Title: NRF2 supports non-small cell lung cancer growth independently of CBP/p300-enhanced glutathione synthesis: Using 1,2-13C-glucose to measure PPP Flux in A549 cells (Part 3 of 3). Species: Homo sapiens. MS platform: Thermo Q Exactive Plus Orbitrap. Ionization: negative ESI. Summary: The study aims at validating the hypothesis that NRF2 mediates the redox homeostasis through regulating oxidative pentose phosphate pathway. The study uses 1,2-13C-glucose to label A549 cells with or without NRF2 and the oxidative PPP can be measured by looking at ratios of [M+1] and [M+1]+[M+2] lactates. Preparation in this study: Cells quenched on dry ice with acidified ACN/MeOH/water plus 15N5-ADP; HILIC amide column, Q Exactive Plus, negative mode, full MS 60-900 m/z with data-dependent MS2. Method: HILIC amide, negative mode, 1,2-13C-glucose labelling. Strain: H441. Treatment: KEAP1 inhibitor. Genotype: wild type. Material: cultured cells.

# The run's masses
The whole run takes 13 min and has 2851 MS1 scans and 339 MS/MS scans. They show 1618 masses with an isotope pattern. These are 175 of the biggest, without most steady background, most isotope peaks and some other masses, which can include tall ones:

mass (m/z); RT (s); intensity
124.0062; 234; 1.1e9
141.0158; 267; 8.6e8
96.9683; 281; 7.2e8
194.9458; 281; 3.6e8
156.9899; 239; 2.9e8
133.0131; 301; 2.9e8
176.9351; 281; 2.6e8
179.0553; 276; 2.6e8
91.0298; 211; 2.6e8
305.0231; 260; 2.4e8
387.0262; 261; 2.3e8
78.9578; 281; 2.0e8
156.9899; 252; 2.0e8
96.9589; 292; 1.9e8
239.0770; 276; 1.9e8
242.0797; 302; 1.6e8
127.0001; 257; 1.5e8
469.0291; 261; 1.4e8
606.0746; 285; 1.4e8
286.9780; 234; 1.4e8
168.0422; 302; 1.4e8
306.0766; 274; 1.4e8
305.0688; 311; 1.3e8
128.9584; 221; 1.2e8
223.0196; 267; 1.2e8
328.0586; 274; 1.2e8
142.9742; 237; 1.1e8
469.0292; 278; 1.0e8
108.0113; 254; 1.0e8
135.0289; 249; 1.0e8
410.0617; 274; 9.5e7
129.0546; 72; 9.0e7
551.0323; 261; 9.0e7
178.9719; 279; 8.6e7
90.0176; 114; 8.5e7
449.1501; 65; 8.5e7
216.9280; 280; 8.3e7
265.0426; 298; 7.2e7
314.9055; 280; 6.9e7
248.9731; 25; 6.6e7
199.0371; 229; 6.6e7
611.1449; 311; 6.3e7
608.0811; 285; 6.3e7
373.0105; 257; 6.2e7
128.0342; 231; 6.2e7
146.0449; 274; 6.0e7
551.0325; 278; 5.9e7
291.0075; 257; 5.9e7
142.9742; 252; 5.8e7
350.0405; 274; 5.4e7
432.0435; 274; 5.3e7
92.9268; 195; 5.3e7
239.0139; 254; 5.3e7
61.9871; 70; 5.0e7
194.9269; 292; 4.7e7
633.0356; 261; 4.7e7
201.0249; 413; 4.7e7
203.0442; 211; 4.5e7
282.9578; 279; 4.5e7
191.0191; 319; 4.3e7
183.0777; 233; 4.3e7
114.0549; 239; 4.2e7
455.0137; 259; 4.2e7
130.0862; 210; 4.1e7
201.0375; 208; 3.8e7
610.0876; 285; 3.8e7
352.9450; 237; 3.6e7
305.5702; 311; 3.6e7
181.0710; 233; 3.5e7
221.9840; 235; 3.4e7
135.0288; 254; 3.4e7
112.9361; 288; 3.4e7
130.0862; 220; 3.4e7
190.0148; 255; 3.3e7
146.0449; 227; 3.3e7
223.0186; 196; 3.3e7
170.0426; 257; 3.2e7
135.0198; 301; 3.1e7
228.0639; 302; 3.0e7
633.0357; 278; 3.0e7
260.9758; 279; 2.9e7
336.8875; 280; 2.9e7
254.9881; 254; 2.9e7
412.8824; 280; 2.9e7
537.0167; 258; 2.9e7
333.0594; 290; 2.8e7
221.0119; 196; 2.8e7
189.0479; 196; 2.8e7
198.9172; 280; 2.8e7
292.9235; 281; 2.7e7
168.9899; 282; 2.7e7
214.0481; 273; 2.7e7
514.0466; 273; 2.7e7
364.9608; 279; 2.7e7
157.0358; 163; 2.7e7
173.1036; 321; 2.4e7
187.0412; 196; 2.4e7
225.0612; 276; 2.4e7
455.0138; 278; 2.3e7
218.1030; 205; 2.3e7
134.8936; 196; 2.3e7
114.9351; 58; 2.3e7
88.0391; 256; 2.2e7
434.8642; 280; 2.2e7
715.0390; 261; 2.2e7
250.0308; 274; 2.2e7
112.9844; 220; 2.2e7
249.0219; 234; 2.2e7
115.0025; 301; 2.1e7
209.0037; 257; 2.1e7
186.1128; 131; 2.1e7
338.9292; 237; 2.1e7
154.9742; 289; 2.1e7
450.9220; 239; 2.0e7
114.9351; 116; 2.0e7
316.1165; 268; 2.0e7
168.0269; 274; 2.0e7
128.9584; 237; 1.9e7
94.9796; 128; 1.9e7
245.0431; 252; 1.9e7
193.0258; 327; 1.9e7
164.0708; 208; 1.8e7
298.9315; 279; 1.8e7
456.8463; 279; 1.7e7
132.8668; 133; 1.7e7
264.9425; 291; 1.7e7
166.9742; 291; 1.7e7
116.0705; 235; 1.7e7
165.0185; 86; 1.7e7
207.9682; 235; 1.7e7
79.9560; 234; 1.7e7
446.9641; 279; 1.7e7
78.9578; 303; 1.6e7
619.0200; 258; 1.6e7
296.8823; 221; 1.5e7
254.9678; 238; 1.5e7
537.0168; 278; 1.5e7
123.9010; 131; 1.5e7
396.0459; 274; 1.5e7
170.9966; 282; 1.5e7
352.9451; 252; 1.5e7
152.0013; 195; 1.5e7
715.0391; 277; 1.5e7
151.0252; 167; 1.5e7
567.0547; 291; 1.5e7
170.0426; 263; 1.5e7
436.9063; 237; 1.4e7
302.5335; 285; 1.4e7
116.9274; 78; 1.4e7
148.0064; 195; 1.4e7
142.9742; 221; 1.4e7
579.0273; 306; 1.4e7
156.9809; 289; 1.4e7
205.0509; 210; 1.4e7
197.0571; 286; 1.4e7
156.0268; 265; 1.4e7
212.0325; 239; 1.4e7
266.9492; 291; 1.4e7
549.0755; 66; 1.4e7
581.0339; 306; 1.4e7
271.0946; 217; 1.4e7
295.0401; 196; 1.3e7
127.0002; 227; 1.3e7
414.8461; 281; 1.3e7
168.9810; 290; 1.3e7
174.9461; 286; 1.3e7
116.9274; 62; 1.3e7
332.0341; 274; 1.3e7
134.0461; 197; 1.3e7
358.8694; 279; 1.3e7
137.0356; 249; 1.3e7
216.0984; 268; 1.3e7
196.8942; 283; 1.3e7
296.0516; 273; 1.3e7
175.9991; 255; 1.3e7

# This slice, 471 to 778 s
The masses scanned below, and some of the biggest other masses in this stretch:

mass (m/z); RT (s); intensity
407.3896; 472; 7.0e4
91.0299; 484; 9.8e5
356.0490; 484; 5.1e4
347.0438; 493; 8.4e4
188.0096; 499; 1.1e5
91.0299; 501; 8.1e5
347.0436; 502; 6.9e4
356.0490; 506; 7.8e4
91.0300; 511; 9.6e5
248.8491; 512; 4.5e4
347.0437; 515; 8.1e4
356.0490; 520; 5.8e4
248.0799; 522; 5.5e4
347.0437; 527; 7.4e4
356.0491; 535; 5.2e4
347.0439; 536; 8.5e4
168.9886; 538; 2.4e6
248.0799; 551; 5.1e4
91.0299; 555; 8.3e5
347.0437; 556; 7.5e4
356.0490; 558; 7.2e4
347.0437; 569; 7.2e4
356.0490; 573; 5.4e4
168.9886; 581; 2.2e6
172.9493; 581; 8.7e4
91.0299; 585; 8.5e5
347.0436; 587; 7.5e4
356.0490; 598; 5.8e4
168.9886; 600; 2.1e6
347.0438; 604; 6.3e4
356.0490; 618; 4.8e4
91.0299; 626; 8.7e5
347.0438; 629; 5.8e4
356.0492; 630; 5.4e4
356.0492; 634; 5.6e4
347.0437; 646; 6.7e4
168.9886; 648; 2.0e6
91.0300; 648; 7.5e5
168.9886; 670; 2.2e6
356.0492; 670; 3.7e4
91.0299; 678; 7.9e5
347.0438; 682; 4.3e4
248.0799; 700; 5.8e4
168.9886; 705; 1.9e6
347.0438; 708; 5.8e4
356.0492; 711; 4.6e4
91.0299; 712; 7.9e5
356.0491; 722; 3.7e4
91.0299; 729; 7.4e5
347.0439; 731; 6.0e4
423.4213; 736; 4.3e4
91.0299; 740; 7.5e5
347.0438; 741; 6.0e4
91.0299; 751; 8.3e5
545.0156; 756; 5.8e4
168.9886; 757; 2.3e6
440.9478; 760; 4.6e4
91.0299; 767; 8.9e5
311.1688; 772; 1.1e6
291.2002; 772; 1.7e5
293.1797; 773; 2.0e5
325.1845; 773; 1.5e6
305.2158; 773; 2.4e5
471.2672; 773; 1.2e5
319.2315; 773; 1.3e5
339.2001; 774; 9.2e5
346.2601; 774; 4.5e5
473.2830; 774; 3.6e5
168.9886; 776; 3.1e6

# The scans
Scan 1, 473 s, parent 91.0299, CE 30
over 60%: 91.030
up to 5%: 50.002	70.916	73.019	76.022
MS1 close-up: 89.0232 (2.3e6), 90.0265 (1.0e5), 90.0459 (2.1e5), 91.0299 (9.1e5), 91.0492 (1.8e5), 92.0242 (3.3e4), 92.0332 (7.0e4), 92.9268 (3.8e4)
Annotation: Ion formula C5H3N2-; adduct and structure open. This scan alone may not settle the call.

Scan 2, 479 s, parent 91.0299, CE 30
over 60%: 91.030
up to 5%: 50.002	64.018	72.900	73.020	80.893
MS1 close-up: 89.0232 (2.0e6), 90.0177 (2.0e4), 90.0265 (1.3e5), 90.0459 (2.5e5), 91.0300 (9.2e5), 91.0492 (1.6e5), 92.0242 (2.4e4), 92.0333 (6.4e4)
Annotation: Likely formula C5H4N2 ([M-H]-, ion C5H3N2-). This scan alone may not settle the call. (p = 0.92).
Chance of each structure for C5H4N2 [M-H]-:
  Pyrrole-2-carbonitrile, N#Cc1ccc[nH]1 0.31
  1H-pyrrole-3-carbonitrile, N#Cc1cc[nH]c1 0.05
  pent-2-enedinitrile, N#CC=CCC#N 0.03
  other 0.61
Annotated peaks:
  91.030: C5H3N2- (precursor)
  64.018: C4H2N- (loss of HCN)
  50.002: C3N- (loss of C2H3N)

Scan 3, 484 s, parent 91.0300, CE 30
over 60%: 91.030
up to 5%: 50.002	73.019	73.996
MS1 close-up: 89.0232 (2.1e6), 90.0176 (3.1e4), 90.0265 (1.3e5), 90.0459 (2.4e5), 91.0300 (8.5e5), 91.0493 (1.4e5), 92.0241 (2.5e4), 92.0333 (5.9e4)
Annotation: Likely formula C5H4N2 ([M-H]-, ion C5H3N2-). This scan alone may not settle the call. (p = 0.92).
Chance of each structure for C5H4N2 [M-H]-:
  Pyrrole-2-carbonitrile, N#Cc1ccc[nH]1 0.18
  1H-pyrrole-3-carbonitrile, N#Cc1cc[nH]c1 0.08
  other 0.74
Annotated peaks:
  91.030: C5H3N2- (precursor)
  50.002: C3N- (loss of C2H3N)

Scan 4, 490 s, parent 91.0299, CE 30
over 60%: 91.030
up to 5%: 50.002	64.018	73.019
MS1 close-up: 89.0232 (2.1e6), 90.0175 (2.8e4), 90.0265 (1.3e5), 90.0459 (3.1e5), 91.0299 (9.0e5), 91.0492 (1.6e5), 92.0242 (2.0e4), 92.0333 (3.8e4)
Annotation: Likely formula C5H4N2 ([M-H]-, ion C5H3N2-). This scan alone may not settle the call. (p = 0.83).
Annotated peaks:
  91.030: C5H3N2- (precursor)
  64.018: C4H2N- (loss of HCN)
  50.002: C3N- (loss of C2H3N)

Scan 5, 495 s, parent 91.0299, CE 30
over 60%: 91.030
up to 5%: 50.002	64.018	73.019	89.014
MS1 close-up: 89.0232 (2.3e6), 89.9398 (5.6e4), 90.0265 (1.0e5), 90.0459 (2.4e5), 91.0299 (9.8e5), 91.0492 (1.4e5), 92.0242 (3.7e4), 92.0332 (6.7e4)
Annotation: Ion formula C5H3N2-; adduct and structure open. This scan alone may not settle the call.

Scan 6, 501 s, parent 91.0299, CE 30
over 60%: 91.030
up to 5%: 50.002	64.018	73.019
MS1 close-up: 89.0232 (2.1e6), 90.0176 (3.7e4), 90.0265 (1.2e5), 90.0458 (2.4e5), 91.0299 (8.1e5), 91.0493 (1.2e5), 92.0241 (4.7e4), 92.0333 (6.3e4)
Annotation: Likely formula C5H4N2 ([M-H]-, ion C5H3N2-). This scan alone may not settle the call. (p = 0.92).
Chance of each structure for C5H4N2 [M-H]-:
  Pyrrole-2-carbonitrile, N#Cc1ccc[nH]1 0.31
  1H-pyrrole-3-carbonitrile, N#Cc1cc[nH]c1 0.05
  pent-2-enedinitrile, N#CC=CCC#N 0.03
  other 0.61
Annotated peaks:
  91.030: C5H3N2- (precursor)
  64.018: C4H2N- (loss of HCN)
  50.002: C3N- (loss of C2H3N)

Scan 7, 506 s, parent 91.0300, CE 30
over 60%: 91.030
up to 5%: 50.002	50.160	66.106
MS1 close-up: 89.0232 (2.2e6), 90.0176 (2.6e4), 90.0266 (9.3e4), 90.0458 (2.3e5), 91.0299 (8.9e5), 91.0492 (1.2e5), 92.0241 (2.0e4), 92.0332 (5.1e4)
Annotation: Ion formula C5H3N2-; adduct and structure open. This scan alone may not settle the call.

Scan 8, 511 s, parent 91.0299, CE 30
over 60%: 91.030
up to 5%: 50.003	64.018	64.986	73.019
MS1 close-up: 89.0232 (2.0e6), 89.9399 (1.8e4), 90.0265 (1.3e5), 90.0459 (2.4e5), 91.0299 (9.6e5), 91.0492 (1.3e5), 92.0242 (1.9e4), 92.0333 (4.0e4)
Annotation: Likely formula C5H4N2 ([M-H]-, ion C5H3N2-). This scan alone may not settle the call. (p = 0.92).
Chance of each structure for C5H4N2 [M-H]-:
  Pyrrole-2-carbonitrile, N#Cc1ccc[nH]1 0.31
  1H-pyrrole-3-carbonitrile, N#Cc1cc[nH]c1 0.05
  pent-2-enedinitrile, N#CC=CCC#N 0.03
  other 0.61
Annotated peaks:
  91.030: C5H3N2- (precursor)
  64.018: C4H2N- (loss of HCN)
  50.003: C3N- (loss of C2H3N)

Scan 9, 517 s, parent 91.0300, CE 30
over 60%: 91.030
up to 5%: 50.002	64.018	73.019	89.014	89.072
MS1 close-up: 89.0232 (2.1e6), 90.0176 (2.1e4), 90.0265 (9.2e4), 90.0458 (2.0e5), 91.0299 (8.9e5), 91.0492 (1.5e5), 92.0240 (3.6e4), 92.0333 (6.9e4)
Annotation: Tentative composition C5H3N2-. This scan alone may not settle the call.

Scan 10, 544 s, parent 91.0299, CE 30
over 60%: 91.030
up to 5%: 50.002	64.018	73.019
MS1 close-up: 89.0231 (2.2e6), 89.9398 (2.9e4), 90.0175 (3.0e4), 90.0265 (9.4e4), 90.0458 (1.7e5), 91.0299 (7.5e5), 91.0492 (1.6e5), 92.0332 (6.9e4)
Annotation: Likely formula C5H4N2 ([M-H]-, ion C5H3N2-). This scan alone may not settle the call. (p = 0.92).
Chance of each structure for C5H4N2 [M-H]-:
  Pyrrole-2-carbonitrile, N#Cc1ccc[nH]1 0.31
  1H-pyrrole-3-carbonitrile, N#Cc1cc[nH]c1 0.05
  pent-2-enedinitrile, N#CC=CCC#N 0.03
  other 0.61
Annotated peaks:
  91.030: C5H3N2- (precursor)
  64.018: C4H2N- (loss of HCN)
  50.002: C3N- (loss of C2H3N)

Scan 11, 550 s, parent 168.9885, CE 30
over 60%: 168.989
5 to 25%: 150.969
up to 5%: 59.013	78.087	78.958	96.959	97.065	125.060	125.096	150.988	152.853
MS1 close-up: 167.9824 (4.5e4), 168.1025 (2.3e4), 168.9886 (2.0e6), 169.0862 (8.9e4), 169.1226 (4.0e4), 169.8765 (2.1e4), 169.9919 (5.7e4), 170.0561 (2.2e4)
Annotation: Likely inorganic or metal-containing ion. This scan alone may not settle the call. (p = 0.78)

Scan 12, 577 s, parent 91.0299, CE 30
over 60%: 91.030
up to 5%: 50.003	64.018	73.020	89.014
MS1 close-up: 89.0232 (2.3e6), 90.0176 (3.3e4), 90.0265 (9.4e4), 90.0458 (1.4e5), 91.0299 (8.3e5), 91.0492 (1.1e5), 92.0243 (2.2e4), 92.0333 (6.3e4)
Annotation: Tentative composition C5H3N2-. (p = 0.68).
Chance of each structure for C5H4N2 [M-H]-:
  Pyrrole-2-carbonitrile, N#Cc1ccc[nH]1 0.26
  pent-2-enedinitrile, N#CC=CCC#N 0.06
  1H-pyrrole-3-carbonitrile, N#Cc1cc[nH]c1 0.05
  other 0.63
Annotated peaks:
  91.030: C5H3N2- (precursor)
  64.018: C4H2N- (loss of HCN)
  50.003: C3N- (loss of C2H3N)

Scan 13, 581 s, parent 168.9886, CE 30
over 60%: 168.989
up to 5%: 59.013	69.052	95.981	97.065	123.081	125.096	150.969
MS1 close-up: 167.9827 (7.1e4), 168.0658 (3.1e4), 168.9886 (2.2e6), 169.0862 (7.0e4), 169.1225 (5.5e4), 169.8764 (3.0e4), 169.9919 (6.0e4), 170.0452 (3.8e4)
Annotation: Likely inorganic or metal-containing ion. This scan alone may not settle the call. (p = 0.78)

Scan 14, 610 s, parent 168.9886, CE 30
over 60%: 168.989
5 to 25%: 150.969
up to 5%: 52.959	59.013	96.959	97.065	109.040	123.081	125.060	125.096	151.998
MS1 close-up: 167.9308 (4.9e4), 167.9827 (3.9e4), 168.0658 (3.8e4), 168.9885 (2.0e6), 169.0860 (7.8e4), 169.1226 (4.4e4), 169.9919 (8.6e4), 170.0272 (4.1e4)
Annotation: Likely inorganic or metal-containing ion. This scan alone may not settle the call. (p = 0.78)

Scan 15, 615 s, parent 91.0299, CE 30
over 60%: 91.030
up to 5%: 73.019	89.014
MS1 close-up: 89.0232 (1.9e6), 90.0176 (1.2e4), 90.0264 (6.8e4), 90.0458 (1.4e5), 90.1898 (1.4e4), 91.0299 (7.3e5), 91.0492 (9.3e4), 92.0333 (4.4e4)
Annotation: Tentative composition C5H3N2-. This scan alone may not settle the call.

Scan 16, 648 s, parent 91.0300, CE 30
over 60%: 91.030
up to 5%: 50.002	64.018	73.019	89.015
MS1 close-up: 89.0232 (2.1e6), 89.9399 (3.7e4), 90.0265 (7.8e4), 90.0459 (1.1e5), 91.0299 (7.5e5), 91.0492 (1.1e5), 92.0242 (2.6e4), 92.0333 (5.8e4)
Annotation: Ion formula C5H3N2-; adduct and structure open. This scan alone may not settle the call.

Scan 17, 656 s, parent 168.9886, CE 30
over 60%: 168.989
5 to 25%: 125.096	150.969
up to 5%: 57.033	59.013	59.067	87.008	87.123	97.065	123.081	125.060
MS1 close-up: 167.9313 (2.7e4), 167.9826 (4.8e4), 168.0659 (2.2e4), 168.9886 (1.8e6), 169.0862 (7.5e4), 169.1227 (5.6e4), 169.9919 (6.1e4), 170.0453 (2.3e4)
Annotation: Likely inorganic or metal-containing ion. This scan alone may not settle the call. (p = 0.78)

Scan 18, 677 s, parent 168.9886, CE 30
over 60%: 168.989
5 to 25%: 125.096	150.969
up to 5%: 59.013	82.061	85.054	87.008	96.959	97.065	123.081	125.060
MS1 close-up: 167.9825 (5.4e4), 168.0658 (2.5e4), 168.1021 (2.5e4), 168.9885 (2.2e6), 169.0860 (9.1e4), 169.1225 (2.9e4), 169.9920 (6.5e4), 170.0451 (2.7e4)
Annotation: Likely inorganic or metal-containing ion. This scan alone may not settle the call. (p = 0.78)

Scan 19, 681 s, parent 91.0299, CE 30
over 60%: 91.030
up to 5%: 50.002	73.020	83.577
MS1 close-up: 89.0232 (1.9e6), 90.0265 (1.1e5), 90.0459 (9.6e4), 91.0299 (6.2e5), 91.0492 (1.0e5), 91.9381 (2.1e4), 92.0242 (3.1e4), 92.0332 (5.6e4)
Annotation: Ion formula C5H3N2-; adduct and structure open. This scan alone may not settle the call.

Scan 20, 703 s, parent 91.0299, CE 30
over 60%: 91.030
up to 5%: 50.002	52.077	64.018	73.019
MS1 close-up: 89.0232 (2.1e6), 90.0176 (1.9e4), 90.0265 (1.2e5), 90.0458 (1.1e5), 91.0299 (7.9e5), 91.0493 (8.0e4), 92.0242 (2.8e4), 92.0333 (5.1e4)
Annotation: Likely formula C5H4N2 ([M-H]-, ion C5H3N2-). This scan alone may not settle the call. (p = 0.92).
Chance of each structure for C5H4N2 [M-H]-:
  Pyrrole-2-carbonitrile, N#Cc1ccc[nH]1 0.31
  1H-pyrrole-3-carbonitrile, N#Cc1cc[nH]c1 0.05
  pent-2-enedinitrile, N#CC=CCC#N 0.03
  other 0.61
Annotated peaks:
  91.030: C5H3N2- (precursor)
  64.018: C4H2N- (loss of HCN)
  50.002: C3N- (loss of C2H3N)

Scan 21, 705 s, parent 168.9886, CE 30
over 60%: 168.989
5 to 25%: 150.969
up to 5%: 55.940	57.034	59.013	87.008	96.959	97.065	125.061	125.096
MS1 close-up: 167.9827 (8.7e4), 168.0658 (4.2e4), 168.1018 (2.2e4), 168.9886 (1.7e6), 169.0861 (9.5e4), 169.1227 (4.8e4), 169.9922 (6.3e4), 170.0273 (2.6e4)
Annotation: Likely inorganic or metal-containing ion. This scan alone may not settle the call. (p = 0.78)

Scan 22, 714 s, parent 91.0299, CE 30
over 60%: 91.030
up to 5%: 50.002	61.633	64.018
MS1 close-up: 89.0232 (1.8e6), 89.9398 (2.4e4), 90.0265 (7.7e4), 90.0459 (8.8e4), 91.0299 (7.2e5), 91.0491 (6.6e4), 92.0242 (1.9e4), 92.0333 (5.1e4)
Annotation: Likely formula C5H4N2 ([M-H]-, ion C5H3N2-). (p = 0.98).
Chance of each structure for C5H4N2 [M-H]-:
  Pyrrole-2-carbonitrile, N#Cc1ccc[nH]1 0.18
  1H-pyrrole-3-carbonitrile, N#Cc1cc[nH]c1 0.06
  pent-2-enedinitrile, N#CC=CCC#N 0.03
  other 0.73
Annotated peaks:
  91.030: C5H3N2- (precursor)
  64.018: C4H2N- (loss of HCN)
  50.002: C3N- (loss of C2H3N)

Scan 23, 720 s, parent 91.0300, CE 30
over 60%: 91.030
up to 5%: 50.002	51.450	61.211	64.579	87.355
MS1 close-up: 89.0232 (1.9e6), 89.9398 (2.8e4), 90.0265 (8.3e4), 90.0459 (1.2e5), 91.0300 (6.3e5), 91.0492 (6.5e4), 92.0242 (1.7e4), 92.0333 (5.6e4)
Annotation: Ion formula C5H3N2-; adduct and structure open. This scan alone may not settle the call.

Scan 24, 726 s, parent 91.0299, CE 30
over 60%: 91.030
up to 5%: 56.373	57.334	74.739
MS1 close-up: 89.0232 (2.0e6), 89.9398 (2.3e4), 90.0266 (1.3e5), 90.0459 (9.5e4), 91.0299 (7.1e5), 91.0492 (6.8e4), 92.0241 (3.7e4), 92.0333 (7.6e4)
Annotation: Tentative composition C5H3N2-. This scan alone may not settle the call.

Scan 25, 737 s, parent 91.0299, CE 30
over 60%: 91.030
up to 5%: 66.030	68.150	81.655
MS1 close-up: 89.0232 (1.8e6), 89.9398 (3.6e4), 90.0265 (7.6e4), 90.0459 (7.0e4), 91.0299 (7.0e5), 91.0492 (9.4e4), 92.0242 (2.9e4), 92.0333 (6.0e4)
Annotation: Tentative composition C5H3N2-. This scan alone may not settle the call.

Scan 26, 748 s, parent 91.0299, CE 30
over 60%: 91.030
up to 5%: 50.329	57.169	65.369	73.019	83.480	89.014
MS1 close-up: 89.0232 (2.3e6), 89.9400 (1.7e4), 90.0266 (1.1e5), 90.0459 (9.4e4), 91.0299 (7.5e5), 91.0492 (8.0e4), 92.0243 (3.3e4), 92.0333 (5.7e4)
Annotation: Tentative composition C5H3N2-. This scan alone may not settle the call.

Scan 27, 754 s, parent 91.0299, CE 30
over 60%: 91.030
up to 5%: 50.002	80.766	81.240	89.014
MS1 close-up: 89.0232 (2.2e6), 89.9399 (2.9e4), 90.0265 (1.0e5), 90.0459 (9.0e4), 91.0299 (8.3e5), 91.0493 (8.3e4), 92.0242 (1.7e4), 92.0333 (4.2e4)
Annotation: Likely formula C5H4N2 ([M-H]-, ion C5H3N2-).

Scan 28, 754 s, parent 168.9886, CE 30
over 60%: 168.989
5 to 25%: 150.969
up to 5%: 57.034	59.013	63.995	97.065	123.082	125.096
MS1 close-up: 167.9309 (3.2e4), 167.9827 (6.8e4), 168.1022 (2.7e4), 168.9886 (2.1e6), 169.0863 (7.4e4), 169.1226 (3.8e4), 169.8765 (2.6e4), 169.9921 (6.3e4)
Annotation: Likely inorganic or metal-containing ion. This scan alone may not settle the call. (p = 0.78)

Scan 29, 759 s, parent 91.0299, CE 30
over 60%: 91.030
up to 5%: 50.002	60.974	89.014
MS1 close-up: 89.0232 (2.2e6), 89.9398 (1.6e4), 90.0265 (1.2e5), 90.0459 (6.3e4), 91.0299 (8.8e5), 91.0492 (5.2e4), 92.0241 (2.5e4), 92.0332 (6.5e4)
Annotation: Tentative composition C5H3N2-. This scan alone may not settle the call.

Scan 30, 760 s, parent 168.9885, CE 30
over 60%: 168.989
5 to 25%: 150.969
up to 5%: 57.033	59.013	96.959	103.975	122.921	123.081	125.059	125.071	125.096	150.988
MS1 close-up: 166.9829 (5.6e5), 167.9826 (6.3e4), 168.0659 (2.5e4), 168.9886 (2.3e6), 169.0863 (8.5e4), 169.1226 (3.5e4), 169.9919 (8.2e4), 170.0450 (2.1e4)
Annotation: Likely inorganic or metal-containing ion. This scan alone may not settle the call. (p = 0.78)

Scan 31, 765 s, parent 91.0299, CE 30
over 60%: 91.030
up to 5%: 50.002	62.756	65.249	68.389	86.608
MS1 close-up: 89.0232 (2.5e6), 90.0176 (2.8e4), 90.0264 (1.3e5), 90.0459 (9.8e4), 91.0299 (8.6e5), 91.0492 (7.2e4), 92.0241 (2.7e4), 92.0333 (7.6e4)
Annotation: Ion formula C5H3N2-; adduct and structure open. This scan alone may not settle the call.

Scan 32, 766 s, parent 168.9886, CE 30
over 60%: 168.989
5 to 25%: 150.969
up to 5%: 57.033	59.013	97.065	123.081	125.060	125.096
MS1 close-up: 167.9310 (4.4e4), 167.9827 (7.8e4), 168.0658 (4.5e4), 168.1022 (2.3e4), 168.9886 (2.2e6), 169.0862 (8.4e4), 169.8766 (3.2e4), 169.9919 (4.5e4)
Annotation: Likely inorganic or metal-containing ion. This scan alone may not settle the call. (p = 0.78)

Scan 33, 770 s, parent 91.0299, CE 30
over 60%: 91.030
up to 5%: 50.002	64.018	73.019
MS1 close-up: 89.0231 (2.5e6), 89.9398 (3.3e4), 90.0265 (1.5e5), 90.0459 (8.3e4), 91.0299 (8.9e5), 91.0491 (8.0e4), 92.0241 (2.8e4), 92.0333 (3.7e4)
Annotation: Likely formula C5H4N2 ([M-H]-, ion C5H3N2-). This scan alone may not settle the call. (p = 0.92).
Chance of each structure for C5H4N2 [M-H]-:
  Pyrrole-2-carbonitrile, N#Cc1ccc[nH]1 0.31
  1H-pyrrole-3-carbonitrile, N#Cc1cc[nH]c1 0.05
  pent-2-enedinitrile, N#CC=CCC#N 0.03
  other 0.61
Annotated peaks:
  91.030: C5H3N2- (precursor)
  64.018: C4H2N- (loss of HCN)
  50.002: C3N- (loss of C2H3N)

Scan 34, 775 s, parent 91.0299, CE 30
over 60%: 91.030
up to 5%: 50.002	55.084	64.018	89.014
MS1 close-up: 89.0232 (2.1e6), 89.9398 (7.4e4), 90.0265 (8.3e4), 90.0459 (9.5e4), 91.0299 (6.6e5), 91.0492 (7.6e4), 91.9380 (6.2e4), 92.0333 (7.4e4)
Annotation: Likely formula C5H4N2 ([M-H]-, ion C5H3N2-). (p = 0.83).
Annotated peaks:
  91.030: C5H3N2- (precursor)
  64.018: C4H2N- (loss of HCN)
  50.002: C3N- (loss of C2H3N)

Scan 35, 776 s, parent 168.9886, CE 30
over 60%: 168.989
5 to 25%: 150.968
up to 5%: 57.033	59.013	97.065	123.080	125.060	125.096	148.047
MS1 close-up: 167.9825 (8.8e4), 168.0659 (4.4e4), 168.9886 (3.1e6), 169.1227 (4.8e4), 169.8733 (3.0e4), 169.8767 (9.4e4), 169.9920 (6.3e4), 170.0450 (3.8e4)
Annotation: Likely inorganic or metal-containing ion. This scan alone may not settle the call. (p = 0.78)

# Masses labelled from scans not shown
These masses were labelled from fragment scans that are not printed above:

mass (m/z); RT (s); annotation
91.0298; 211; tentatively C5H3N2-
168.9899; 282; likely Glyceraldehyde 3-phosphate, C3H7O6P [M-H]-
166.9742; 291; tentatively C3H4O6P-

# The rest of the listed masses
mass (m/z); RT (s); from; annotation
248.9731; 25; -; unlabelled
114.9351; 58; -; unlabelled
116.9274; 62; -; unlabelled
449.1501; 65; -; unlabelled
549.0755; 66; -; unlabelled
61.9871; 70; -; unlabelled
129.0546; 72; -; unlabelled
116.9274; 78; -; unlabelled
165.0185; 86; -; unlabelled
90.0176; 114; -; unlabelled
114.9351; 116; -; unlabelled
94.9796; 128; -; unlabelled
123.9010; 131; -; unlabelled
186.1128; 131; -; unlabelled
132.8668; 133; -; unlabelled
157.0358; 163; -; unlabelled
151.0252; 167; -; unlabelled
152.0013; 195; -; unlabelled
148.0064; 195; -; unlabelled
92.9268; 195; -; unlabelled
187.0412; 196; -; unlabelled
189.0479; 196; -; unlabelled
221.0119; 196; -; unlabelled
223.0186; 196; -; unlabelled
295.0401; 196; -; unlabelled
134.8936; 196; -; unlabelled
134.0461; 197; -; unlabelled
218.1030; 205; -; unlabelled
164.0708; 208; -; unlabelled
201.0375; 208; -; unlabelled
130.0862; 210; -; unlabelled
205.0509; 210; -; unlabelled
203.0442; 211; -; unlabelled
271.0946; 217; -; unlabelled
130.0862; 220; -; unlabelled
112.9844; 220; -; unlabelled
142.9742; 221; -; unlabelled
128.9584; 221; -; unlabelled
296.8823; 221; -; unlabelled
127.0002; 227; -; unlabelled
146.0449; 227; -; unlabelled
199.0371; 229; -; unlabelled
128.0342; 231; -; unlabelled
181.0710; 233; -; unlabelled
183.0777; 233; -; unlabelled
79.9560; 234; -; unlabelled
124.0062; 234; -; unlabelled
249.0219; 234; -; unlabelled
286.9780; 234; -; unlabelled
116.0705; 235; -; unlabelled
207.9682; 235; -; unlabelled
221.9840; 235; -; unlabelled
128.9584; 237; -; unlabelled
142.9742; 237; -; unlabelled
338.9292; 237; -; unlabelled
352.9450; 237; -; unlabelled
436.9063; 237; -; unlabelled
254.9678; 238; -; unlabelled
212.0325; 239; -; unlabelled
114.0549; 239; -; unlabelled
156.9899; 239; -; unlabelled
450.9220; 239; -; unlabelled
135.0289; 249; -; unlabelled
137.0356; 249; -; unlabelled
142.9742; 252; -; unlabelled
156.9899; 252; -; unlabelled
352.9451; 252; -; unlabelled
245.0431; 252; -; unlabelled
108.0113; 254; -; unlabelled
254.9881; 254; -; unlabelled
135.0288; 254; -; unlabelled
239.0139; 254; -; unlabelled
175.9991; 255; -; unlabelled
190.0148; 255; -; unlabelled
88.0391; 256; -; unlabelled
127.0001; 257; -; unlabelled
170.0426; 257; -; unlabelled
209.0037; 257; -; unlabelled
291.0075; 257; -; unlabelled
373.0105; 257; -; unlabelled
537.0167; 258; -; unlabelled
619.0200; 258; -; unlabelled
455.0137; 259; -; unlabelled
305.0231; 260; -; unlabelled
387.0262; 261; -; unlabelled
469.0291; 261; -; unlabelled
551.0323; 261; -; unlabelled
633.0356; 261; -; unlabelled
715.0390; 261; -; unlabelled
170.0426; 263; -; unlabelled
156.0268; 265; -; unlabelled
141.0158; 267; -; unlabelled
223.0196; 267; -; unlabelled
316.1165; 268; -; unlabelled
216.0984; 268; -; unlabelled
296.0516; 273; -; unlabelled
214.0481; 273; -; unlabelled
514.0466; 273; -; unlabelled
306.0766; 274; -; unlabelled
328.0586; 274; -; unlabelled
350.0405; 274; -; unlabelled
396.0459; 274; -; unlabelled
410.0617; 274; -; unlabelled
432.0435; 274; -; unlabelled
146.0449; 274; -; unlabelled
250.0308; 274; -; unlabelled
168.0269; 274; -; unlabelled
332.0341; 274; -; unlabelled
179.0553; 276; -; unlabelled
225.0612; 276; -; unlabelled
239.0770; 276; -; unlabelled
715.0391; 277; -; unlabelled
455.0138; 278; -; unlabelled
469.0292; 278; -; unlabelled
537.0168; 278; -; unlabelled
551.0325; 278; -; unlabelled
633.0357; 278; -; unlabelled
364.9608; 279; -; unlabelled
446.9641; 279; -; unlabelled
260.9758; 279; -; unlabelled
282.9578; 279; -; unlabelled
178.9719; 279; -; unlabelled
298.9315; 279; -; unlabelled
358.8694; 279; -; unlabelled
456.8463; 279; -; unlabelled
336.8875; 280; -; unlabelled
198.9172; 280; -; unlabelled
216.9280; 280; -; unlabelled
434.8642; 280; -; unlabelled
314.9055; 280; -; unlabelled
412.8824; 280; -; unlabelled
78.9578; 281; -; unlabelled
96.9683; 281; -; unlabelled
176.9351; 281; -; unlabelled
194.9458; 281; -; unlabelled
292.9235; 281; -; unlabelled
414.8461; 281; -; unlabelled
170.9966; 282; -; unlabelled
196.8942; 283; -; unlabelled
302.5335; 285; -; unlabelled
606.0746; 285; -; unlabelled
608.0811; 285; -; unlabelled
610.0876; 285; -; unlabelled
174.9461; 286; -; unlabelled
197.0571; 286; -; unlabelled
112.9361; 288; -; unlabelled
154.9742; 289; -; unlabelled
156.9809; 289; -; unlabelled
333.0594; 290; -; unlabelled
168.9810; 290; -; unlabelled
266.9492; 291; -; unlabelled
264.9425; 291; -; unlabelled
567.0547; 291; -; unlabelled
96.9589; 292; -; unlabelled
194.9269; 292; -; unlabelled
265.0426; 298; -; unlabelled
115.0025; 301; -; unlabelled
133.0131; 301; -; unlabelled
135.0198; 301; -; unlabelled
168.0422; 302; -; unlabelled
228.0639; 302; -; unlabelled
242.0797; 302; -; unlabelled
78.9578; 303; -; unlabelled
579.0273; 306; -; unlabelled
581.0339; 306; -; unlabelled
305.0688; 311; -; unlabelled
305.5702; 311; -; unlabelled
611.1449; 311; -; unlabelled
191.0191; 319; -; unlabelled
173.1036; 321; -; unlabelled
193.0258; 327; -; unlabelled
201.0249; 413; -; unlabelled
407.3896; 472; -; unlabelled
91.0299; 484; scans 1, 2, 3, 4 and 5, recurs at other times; probably C5H4N2 [M-H]- (perhaps background, or a peak's tail)
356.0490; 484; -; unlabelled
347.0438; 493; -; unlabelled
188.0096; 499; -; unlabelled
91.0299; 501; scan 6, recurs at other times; probably C5H4N2 [M-H]- (perhaps background, or a peak's tail)
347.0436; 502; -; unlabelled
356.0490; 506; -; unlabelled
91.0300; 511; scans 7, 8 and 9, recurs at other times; probably C5H4N2 [M-H]- (perhaps background, or a peak's tail)
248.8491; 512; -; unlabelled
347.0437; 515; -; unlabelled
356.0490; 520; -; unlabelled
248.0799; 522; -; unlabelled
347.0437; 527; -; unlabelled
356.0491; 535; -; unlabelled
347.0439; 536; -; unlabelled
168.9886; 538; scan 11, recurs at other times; probably an inorganic or metal-containing ion (perhaps background, or a peak's tail)
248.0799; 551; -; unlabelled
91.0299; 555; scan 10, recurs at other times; probably C5H4N2 [M-H]- (perhaps background, or a peak's tail)
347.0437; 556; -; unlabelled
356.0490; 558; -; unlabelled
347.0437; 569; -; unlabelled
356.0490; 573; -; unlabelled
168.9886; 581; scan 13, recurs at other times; probably an inorganic or metal-containing ion (perhaps background, or a peak's tail)
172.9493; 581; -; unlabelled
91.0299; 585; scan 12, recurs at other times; tentatively C5H3N2- (perhaps background, or a peak's tail)
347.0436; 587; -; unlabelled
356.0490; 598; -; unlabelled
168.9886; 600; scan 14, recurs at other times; probably an inorganic or metal-containing ion (perhaps background, or a peak's tail)
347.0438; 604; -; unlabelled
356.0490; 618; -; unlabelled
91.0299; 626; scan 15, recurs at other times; tentatively C5H3N2- (perhaps background, or a peak's tail)
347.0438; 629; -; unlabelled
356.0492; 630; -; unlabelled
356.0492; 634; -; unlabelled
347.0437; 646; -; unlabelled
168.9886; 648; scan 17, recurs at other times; probably an inorganic or metal-containing ion (perhaps background, or a peak's tail)
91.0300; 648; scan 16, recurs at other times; probably C5H3N2- (perhaps background, or a peak's tail)
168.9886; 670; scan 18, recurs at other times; probably an inorganic or metal-containing ion (perhaps background, or a peak's tail)
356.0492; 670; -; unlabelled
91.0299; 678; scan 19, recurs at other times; probably C5H3N2- (perhaps background, or a peak's tail)
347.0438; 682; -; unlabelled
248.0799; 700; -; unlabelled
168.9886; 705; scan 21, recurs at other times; probably an inorganic or metal-containing ion (perhaps background, or a peak's tail)
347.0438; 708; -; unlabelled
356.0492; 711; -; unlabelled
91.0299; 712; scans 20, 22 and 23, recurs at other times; probably C5H4N2 [M-H]- (perhaps background, or a peak's tail)
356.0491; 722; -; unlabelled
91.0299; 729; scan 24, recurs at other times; tentatively C5H3N2- (perhaps background, or a peak's tail)
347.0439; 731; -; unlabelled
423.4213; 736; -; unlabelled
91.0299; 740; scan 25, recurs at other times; tentatively C5H3N2- (perhaps background, or a peak's tail)
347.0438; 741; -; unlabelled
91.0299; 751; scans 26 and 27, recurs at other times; probably C5H4N2 [M-H]- (perhaps background, or a peak's tail)
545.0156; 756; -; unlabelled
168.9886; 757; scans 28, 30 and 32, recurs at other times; probably an inorganic or metal-containing ion (perhaps background, or a peak's tail)
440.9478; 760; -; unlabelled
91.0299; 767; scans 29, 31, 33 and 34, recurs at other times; probably C5H4N2 [M-H]- (perhaps background, or a peak's tail)
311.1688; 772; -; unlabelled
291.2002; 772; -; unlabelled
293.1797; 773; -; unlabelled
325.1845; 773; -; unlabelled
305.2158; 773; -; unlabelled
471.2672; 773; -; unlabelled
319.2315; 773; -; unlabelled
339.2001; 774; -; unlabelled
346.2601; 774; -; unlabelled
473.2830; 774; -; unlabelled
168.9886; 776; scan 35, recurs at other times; probably an inorganic or metal-containing ion (perhaps background, or a peak's tail)